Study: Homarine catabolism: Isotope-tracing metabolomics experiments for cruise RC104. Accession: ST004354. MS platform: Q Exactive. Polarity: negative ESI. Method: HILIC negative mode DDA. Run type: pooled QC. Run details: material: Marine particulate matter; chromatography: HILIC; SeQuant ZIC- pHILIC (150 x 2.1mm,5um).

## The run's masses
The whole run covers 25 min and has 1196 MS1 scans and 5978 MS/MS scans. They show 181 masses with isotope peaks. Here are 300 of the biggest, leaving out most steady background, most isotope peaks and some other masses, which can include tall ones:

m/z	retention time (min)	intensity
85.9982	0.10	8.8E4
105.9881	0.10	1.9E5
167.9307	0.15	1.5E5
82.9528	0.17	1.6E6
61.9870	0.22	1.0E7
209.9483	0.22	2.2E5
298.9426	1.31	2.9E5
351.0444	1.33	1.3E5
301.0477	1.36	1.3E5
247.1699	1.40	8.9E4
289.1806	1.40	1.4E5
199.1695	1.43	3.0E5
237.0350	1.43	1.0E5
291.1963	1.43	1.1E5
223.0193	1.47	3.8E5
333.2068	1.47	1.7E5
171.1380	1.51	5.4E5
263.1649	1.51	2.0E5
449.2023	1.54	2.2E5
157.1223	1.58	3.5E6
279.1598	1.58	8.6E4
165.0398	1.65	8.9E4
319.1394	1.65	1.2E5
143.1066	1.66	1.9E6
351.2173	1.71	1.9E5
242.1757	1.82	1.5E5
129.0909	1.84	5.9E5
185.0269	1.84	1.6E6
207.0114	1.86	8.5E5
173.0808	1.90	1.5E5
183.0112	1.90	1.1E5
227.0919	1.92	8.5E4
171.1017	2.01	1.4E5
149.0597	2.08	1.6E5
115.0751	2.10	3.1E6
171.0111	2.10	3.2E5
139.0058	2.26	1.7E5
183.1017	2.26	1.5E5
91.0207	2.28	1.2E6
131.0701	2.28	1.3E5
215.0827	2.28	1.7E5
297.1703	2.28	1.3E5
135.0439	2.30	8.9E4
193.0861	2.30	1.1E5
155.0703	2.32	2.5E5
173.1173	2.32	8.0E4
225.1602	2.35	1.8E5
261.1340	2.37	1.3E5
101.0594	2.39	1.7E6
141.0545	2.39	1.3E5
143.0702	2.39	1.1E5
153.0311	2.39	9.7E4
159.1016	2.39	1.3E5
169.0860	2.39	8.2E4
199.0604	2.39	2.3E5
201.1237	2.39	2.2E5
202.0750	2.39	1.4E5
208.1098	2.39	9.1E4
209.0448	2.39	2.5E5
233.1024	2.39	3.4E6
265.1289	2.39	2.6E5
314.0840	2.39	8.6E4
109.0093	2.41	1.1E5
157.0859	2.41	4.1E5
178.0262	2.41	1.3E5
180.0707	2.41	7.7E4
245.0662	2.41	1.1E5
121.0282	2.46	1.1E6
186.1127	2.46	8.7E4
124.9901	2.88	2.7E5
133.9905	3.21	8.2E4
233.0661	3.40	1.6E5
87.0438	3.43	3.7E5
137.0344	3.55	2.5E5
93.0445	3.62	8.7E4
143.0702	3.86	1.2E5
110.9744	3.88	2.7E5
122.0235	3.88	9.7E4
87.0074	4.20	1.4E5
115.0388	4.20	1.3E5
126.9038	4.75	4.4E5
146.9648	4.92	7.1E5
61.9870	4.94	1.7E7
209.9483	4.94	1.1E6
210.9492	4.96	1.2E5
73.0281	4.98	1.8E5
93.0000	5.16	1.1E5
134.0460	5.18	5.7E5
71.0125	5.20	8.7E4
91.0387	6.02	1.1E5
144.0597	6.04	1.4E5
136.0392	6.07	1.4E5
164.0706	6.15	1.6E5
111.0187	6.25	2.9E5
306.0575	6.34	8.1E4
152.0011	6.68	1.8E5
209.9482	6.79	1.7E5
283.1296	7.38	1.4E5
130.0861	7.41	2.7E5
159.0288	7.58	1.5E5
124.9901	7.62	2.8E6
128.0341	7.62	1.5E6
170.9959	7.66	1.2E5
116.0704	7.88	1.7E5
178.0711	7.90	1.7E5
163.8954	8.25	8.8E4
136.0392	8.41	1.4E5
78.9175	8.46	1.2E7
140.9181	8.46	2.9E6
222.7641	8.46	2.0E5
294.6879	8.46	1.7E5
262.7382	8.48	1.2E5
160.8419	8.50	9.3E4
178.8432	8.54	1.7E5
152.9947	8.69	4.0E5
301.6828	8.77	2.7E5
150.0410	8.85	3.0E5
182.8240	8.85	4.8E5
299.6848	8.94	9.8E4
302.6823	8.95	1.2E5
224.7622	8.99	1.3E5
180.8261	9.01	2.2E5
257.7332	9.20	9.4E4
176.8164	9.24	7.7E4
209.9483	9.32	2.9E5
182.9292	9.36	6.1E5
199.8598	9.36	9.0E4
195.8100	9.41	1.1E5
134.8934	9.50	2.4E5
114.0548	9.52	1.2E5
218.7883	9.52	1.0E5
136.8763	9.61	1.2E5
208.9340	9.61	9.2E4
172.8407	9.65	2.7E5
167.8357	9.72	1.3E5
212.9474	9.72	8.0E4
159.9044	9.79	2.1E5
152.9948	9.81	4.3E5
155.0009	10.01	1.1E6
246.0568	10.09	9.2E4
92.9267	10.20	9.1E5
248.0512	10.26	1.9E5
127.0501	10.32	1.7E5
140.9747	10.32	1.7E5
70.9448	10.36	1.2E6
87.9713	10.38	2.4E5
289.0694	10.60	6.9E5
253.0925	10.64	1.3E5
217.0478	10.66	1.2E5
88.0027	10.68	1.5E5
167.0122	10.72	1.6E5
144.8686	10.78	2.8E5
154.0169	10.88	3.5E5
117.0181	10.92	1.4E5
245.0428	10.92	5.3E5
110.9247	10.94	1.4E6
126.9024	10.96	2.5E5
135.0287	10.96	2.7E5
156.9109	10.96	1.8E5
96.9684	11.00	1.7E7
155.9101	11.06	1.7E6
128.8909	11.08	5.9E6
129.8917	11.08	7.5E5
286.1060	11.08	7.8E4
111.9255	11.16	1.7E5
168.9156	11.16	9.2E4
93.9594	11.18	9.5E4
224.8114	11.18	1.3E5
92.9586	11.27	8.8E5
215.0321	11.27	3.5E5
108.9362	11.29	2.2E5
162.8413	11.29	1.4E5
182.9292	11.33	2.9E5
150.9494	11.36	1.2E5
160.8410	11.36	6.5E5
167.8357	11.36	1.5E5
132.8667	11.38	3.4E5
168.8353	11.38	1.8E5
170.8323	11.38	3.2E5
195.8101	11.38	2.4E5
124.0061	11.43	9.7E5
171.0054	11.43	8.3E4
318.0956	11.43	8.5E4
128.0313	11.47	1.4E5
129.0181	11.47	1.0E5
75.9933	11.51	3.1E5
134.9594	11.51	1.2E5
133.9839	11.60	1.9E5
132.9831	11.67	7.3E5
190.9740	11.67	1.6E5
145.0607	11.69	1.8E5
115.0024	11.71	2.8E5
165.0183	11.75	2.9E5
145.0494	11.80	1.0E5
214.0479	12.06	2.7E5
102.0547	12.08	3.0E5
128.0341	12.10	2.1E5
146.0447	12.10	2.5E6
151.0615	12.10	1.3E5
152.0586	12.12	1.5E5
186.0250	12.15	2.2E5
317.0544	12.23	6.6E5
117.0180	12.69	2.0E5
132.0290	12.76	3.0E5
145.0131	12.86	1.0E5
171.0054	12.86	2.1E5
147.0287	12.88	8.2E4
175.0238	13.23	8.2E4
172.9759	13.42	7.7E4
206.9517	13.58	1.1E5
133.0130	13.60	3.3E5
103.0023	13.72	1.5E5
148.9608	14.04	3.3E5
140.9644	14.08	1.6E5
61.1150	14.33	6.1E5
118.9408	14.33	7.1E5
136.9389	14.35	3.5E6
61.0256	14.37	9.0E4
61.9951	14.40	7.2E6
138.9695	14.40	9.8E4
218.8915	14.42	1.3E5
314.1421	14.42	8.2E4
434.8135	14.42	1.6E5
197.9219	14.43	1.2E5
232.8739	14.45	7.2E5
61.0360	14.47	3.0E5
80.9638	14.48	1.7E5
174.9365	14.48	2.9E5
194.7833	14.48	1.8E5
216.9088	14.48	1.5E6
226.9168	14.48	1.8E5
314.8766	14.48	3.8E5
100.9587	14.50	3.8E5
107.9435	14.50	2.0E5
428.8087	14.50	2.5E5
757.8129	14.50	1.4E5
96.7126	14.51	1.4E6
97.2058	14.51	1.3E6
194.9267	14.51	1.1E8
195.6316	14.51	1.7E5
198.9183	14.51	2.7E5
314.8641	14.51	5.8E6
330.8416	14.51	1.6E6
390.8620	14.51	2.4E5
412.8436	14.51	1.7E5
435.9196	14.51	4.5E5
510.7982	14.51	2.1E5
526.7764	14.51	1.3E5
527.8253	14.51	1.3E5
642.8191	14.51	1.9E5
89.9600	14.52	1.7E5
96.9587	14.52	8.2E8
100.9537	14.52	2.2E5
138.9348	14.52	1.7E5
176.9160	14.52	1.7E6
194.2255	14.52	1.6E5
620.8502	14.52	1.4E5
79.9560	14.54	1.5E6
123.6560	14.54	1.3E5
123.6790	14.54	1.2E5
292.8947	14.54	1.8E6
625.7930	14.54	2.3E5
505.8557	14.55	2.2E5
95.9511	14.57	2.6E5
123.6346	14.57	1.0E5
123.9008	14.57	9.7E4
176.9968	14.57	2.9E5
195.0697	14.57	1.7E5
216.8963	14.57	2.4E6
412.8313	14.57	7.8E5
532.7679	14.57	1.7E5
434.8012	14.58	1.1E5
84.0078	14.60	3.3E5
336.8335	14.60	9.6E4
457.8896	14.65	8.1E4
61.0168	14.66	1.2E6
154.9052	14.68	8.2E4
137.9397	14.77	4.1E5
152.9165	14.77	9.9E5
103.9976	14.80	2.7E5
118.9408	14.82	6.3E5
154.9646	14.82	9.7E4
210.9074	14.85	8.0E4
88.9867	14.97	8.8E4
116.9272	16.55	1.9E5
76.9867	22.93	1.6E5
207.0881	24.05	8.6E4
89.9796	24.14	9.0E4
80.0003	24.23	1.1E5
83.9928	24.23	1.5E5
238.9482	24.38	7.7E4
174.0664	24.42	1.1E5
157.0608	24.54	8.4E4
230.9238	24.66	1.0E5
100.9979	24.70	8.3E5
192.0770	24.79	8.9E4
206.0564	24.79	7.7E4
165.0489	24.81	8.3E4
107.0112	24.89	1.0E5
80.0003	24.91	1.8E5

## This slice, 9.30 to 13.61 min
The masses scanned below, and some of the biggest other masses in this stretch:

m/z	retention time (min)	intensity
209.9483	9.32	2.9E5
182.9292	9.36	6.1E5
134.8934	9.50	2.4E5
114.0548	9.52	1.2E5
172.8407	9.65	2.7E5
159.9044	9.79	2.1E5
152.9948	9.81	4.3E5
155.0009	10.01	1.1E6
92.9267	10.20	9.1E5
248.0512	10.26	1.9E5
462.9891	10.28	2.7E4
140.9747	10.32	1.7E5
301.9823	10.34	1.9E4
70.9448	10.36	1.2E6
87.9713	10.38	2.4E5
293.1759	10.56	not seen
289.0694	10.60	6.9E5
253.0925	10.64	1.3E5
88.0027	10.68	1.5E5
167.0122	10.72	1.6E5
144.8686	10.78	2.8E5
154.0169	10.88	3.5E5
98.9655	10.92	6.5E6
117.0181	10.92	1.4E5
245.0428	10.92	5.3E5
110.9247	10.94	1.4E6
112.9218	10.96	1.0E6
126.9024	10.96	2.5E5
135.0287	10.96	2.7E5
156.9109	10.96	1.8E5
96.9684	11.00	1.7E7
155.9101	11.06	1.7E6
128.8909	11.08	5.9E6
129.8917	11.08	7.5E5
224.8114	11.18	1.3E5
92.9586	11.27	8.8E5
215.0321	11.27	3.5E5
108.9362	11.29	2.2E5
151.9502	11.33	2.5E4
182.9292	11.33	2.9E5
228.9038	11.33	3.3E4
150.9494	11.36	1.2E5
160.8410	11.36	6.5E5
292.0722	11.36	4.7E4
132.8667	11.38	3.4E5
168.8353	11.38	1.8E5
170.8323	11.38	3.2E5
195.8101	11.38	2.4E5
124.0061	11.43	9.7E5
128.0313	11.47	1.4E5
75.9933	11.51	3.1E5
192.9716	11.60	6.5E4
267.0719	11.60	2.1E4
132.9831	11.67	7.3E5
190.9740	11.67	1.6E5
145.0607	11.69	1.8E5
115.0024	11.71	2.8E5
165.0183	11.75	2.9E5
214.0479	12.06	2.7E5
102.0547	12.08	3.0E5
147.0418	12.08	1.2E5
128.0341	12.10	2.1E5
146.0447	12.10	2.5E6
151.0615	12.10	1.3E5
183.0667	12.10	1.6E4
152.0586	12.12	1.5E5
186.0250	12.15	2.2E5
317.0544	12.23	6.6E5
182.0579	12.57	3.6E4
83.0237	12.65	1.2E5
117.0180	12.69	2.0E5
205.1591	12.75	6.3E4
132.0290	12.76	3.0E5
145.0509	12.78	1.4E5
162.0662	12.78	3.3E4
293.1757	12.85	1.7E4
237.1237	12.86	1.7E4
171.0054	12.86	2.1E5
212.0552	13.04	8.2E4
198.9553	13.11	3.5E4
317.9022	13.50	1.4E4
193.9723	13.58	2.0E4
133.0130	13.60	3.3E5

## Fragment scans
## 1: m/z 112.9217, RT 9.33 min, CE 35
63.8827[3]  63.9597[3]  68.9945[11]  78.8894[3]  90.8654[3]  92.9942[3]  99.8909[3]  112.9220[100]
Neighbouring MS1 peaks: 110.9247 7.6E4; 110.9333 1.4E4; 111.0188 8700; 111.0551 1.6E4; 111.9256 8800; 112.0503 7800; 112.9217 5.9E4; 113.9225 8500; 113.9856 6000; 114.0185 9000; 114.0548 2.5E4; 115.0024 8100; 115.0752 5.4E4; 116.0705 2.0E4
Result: Likely inorganic or metal-containing ion.

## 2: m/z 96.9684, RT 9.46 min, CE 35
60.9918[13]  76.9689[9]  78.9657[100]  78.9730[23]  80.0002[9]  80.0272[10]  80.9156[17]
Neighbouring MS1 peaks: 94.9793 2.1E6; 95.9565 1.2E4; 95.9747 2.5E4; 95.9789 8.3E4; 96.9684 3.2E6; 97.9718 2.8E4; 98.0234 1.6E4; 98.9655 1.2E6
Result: Likely inorganic or metal-containing ion.

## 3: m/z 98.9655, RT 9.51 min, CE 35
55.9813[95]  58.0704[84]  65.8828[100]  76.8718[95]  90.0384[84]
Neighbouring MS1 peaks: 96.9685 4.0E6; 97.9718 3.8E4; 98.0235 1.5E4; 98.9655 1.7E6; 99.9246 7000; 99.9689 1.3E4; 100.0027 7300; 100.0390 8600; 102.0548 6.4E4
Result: Likely inorganic or metal-containing ion.

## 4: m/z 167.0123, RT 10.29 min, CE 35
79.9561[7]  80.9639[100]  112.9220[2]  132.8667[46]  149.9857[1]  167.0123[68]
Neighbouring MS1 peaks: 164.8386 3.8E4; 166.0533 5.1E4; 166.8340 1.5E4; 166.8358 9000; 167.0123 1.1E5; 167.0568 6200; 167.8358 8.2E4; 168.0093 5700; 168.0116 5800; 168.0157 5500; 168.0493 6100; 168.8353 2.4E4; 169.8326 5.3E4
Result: Likely inorganic or metal-containing ion.

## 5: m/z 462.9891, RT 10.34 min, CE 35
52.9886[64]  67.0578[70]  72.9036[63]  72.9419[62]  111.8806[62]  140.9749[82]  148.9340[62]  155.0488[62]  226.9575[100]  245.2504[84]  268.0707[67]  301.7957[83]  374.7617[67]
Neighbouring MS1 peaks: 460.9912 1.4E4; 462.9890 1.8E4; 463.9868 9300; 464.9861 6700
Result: Likely inorganic or metal-containing ion.

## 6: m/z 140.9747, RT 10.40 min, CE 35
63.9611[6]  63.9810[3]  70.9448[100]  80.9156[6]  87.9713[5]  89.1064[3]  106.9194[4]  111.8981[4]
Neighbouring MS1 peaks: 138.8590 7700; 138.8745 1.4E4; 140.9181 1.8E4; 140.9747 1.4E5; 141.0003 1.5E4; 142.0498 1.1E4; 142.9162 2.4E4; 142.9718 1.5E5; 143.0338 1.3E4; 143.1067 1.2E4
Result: Likely inorganic or metal-containing ion.

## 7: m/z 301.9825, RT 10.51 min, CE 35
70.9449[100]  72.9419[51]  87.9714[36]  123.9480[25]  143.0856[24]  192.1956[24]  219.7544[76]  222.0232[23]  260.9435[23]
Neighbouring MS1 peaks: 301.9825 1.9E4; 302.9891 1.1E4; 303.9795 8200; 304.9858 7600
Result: Likely inorganic or metal-containing ion.

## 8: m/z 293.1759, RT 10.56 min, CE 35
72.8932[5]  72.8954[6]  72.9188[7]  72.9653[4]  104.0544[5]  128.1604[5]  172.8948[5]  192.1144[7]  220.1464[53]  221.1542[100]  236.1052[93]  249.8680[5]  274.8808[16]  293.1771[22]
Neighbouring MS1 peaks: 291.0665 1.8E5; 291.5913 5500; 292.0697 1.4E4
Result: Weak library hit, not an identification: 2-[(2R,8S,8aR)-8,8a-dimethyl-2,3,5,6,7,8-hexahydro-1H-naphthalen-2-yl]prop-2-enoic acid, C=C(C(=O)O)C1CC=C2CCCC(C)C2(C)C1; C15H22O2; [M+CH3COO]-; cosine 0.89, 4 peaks. Formula candidates: C17H25O4- 0.80.

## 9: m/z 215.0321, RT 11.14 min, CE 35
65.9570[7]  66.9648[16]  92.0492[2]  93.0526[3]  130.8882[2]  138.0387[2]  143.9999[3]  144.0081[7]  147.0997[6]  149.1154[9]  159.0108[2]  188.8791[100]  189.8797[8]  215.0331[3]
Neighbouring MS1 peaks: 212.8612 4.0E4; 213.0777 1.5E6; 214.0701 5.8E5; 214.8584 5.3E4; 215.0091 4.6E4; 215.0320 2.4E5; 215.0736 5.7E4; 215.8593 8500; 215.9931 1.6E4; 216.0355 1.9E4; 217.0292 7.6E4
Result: Best ion formula, uncertain: C6H12ClO6-. This ion alone may not settle the call.

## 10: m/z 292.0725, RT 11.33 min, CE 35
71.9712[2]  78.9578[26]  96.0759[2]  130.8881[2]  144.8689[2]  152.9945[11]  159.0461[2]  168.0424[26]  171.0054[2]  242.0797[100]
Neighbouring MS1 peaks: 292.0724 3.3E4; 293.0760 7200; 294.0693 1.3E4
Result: Best ion formula, uncertain: C8H20ClNO6P-. This ion alone may not settle the call.

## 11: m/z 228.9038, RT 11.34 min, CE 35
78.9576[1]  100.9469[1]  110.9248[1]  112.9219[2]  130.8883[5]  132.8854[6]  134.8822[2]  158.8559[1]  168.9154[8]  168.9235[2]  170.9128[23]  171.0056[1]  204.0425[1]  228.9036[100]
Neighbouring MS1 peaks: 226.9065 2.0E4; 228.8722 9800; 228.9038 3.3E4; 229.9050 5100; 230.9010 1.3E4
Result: Likely inorganic or metal-containing ion.

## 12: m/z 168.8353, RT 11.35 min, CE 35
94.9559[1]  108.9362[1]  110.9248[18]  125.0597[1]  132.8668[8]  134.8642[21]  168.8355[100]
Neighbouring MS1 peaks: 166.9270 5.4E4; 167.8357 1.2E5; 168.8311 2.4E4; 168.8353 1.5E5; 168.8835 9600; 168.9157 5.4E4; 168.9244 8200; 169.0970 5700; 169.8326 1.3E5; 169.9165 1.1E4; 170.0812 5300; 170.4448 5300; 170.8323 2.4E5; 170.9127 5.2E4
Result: Likely inorganic or metal-containing ion.

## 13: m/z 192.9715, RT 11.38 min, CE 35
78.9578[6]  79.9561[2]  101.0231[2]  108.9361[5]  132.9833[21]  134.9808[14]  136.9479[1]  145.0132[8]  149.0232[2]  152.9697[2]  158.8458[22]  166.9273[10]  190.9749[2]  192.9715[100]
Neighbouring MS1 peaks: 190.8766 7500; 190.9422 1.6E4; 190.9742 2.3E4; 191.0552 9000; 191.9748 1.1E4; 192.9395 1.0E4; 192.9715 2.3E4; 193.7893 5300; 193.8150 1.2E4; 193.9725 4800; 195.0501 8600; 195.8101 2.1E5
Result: Likely inorganic or metal-containing ion.

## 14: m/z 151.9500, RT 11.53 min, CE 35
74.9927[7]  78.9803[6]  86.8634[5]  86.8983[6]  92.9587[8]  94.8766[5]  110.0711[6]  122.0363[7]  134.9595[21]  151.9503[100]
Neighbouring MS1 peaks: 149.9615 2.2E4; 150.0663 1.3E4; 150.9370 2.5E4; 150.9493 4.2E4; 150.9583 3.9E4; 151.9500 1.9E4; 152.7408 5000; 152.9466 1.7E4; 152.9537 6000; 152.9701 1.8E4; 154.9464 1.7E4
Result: Likely inorganic or metal-containing ion.

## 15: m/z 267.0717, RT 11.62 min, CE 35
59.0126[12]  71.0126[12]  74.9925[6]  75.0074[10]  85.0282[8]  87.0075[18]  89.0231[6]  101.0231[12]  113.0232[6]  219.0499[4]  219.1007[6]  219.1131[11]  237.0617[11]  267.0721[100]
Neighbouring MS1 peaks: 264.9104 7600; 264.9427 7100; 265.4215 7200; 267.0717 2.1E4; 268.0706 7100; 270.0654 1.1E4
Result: Likely formula C9H16O9 ([M-H]-, ion C9H15O9-).

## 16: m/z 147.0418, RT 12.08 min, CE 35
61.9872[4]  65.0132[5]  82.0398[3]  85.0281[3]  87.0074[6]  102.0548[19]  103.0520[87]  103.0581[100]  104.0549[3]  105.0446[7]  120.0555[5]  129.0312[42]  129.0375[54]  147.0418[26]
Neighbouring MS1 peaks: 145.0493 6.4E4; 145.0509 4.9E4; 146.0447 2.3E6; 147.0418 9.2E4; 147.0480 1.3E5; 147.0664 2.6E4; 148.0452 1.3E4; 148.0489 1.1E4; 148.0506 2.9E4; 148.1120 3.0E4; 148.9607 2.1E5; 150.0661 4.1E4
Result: Mass differences fit H2O to 129.0312, CO2 to 103.0520. The spectrum may be mixed.

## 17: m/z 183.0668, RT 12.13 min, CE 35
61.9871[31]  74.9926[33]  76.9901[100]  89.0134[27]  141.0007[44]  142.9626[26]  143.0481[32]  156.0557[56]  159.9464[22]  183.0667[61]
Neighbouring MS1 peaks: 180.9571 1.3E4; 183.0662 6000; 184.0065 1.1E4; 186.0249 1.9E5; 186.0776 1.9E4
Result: Best ion formula, uncertain: C9H11O4-. Some main peaks are unassigned, so the spectrum may be mixed.

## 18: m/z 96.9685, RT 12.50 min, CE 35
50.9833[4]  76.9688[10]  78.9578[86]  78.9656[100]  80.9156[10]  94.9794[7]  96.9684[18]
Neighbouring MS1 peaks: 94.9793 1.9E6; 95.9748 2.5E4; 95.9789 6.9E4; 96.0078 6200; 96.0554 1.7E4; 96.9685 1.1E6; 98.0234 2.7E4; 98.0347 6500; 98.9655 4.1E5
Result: Likely inorganic or metal-containing ion.

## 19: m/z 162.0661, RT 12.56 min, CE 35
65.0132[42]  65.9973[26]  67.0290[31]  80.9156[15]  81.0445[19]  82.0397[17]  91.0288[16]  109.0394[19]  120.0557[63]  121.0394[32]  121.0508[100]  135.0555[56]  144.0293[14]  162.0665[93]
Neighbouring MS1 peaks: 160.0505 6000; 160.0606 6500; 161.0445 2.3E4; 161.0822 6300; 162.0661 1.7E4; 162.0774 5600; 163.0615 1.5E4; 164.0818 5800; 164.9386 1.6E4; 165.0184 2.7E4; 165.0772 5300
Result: Mass differences fit HCN to 135.0555, C2H2O to 120.0557.

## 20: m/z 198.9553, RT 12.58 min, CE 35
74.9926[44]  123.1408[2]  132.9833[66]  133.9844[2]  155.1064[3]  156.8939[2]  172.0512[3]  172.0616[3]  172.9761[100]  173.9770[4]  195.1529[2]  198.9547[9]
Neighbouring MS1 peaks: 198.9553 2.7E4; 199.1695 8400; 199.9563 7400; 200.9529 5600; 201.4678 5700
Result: Likely inorganic or metal-containing ion.

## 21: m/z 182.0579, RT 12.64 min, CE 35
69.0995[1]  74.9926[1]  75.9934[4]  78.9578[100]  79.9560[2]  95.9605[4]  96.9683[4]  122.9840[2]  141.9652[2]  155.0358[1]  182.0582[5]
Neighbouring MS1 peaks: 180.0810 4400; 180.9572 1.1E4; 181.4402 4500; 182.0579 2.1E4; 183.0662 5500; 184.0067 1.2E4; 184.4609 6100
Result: Likely inorganic or metal-containing ion.

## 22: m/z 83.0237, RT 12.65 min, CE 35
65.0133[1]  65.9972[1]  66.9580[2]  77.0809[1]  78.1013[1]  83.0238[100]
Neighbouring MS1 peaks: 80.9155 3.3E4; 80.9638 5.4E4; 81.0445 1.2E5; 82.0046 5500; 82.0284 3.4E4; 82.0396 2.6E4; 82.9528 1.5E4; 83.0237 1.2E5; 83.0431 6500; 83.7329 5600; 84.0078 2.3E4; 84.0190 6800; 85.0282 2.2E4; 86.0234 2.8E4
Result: Mass differences fit NH3 to 65.9972, H2O to 65.0133.

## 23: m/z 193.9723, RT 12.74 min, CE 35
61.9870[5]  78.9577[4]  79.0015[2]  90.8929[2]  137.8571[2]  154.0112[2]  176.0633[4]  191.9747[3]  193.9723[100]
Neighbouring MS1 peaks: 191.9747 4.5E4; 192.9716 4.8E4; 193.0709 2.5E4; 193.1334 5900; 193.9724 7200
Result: Likely inorganic or metal-containing ion.

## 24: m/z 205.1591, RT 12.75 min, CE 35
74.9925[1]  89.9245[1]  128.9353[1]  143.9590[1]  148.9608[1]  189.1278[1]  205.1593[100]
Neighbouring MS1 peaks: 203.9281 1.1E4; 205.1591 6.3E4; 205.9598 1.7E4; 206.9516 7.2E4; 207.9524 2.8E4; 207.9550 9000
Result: Best ion formula, uncertain: C14H21O-. A better scan would help confirm this.

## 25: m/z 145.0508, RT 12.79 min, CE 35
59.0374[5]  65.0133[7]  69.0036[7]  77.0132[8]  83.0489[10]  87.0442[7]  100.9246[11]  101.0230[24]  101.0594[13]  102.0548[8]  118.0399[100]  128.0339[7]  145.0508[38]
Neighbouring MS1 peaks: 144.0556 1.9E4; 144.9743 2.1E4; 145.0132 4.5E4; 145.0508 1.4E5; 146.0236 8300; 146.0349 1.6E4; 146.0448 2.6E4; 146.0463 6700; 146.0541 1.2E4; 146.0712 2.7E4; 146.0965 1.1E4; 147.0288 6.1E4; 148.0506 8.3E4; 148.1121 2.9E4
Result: Best ion formula, uncertain: C6H9O4-. The call may need more than this one scan. Some main peaks are unassigned, so the spectrum may be mixed.

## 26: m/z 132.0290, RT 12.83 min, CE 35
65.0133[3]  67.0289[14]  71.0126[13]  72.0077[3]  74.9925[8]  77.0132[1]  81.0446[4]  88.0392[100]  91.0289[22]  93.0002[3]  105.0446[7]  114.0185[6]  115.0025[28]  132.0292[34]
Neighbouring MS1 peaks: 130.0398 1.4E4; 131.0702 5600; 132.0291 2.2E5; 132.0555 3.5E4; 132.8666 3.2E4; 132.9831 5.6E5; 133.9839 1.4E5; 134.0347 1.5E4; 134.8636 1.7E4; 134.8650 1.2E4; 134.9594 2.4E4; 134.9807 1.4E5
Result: Mass differences fit NH3 to 115.0025, CO2 to 88.0392.

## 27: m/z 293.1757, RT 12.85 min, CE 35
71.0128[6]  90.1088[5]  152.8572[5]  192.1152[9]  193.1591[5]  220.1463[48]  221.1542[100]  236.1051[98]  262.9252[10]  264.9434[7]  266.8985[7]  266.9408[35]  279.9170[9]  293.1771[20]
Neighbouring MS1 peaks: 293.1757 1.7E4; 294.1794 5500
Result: Best ion formula, uncertain: C17H25O4-. The call may need more than this one scan.

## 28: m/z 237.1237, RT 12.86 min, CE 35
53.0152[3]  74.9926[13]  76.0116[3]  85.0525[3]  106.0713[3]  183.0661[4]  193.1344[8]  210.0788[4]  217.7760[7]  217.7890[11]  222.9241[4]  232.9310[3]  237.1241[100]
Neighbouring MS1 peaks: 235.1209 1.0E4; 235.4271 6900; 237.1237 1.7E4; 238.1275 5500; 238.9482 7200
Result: Mass differences fit CO2 to 193.1344. Low-mass fragments fit 53.0152 C2HN2-.

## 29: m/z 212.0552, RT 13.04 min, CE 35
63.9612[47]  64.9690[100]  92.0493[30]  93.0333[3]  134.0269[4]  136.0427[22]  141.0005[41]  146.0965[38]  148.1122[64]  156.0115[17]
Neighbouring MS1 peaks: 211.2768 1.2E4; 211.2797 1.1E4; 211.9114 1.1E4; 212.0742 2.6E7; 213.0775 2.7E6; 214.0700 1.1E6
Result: Best ion formula, uncertain: C9H10NO5-. The call may need more than this one scan. The spectrum may be mixed.

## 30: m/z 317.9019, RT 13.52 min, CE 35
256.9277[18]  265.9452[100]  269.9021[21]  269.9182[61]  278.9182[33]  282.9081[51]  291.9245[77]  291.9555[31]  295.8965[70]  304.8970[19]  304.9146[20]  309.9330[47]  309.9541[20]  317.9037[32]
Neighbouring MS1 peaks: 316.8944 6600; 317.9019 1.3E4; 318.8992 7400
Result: Likely inorganic or metal-containing ion.

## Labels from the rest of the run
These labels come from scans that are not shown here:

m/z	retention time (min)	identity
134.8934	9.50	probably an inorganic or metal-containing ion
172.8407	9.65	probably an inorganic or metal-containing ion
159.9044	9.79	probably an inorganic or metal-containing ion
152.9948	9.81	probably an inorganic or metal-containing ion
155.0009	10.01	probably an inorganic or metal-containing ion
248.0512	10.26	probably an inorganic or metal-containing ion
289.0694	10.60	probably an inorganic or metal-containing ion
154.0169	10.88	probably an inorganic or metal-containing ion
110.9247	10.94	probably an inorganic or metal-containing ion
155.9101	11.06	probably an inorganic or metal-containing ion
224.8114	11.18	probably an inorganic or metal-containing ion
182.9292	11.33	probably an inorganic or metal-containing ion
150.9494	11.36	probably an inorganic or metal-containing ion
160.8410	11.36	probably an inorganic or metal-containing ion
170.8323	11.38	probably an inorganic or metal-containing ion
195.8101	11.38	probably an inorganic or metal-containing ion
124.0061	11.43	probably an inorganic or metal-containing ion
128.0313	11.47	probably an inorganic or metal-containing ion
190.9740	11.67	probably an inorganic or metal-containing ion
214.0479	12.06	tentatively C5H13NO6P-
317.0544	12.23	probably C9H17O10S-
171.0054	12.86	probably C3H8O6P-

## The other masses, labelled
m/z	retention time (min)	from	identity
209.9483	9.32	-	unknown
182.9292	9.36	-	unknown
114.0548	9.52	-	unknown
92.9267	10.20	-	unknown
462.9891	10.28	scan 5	probably an inorganic or metal-containing ion
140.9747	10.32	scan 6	probably an inorganic or metal-containing ion
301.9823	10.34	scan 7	probably an inorganic or metal-containing ion
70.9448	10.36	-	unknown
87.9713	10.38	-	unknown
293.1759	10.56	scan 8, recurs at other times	unknown (perhaps background, or a peak's tail)
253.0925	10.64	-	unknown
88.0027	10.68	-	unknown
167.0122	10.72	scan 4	probably an inorganic or metal-containing ion
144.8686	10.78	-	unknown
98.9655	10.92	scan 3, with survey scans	probably an isotope peak of 96.9684
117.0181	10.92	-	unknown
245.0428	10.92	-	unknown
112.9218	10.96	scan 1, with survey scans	probably an isotope peak of 110.9247
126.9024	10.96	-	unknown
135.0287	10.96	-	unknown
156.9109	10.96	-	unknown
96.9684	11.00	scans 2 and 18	probably an inorganic or metal-containing ion
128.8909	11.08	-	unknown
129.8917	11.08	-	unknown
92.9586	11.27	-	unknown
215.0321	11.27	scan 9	tentatively C6H12ClO6-
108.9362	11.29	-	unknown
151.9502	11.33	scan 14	probably an inorganic or metal-containing ion
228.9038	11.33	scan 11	probably an inorganic or metal-containing ion
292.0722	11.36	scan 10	tentatively C8H20ClNO6P-
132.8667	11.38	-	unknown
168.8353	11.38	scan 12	probably an inorganic or metal-containing ion
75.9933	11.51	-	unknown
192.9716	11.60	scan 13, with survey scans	probably an isotope peak of 190.9740
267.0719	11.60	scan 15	probably C9H16O9 [M-H]-
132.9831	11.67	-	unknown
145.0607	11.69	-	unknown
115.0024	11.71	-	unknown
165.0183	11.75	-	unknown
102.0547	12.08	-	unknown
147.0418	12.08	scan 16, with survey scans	probably an isotope peak of 146.0447
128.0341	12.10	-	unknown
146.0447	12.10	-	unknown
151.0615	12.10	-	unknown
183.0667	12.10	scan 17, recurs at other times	tentatively C9H11O4- (the spectrum may be mixed) (perhaps background, or a peak's tail)
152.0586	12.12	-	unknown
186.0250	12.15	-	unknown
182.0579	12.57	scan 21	probably an inorganic or metal-containing ion
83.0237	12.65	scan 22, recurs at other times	unknown (perhaps background, or a peak's tail)
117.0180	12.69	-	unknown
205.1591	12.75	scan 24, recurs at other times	tentatively C14H21O- (perhaps background, or a peak's tail)
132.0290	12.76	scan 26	unknown
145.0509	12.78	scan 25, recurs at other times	tentatively C6H9O4- (the spectrum may be mixed) (perhaps background, or a peak's tail)
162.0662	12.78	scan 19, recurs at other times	unknown (perhaps background, or a peak's tail)
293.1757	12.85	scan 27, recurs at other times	tentatively C17H25O4- (perhaps background, or a peak's tail)
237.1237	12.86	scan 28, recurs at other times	unknown (perhaps background, or a peak's tail)
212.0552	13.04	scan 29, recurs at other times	tentatively C9H10NO5- (the spectrum may be mixed) (perhaps background, or a peak's tail)
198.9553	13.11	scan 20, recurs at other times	probably an inorganic or metal-containing ion (perhaps background, or a peak's tail)
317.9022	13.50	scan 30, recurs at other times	probably an inorganic or metal-containing ion (perhaps background, or a peak's tail)
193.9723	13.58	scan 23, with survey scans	probably an isotope peak of 191.9747
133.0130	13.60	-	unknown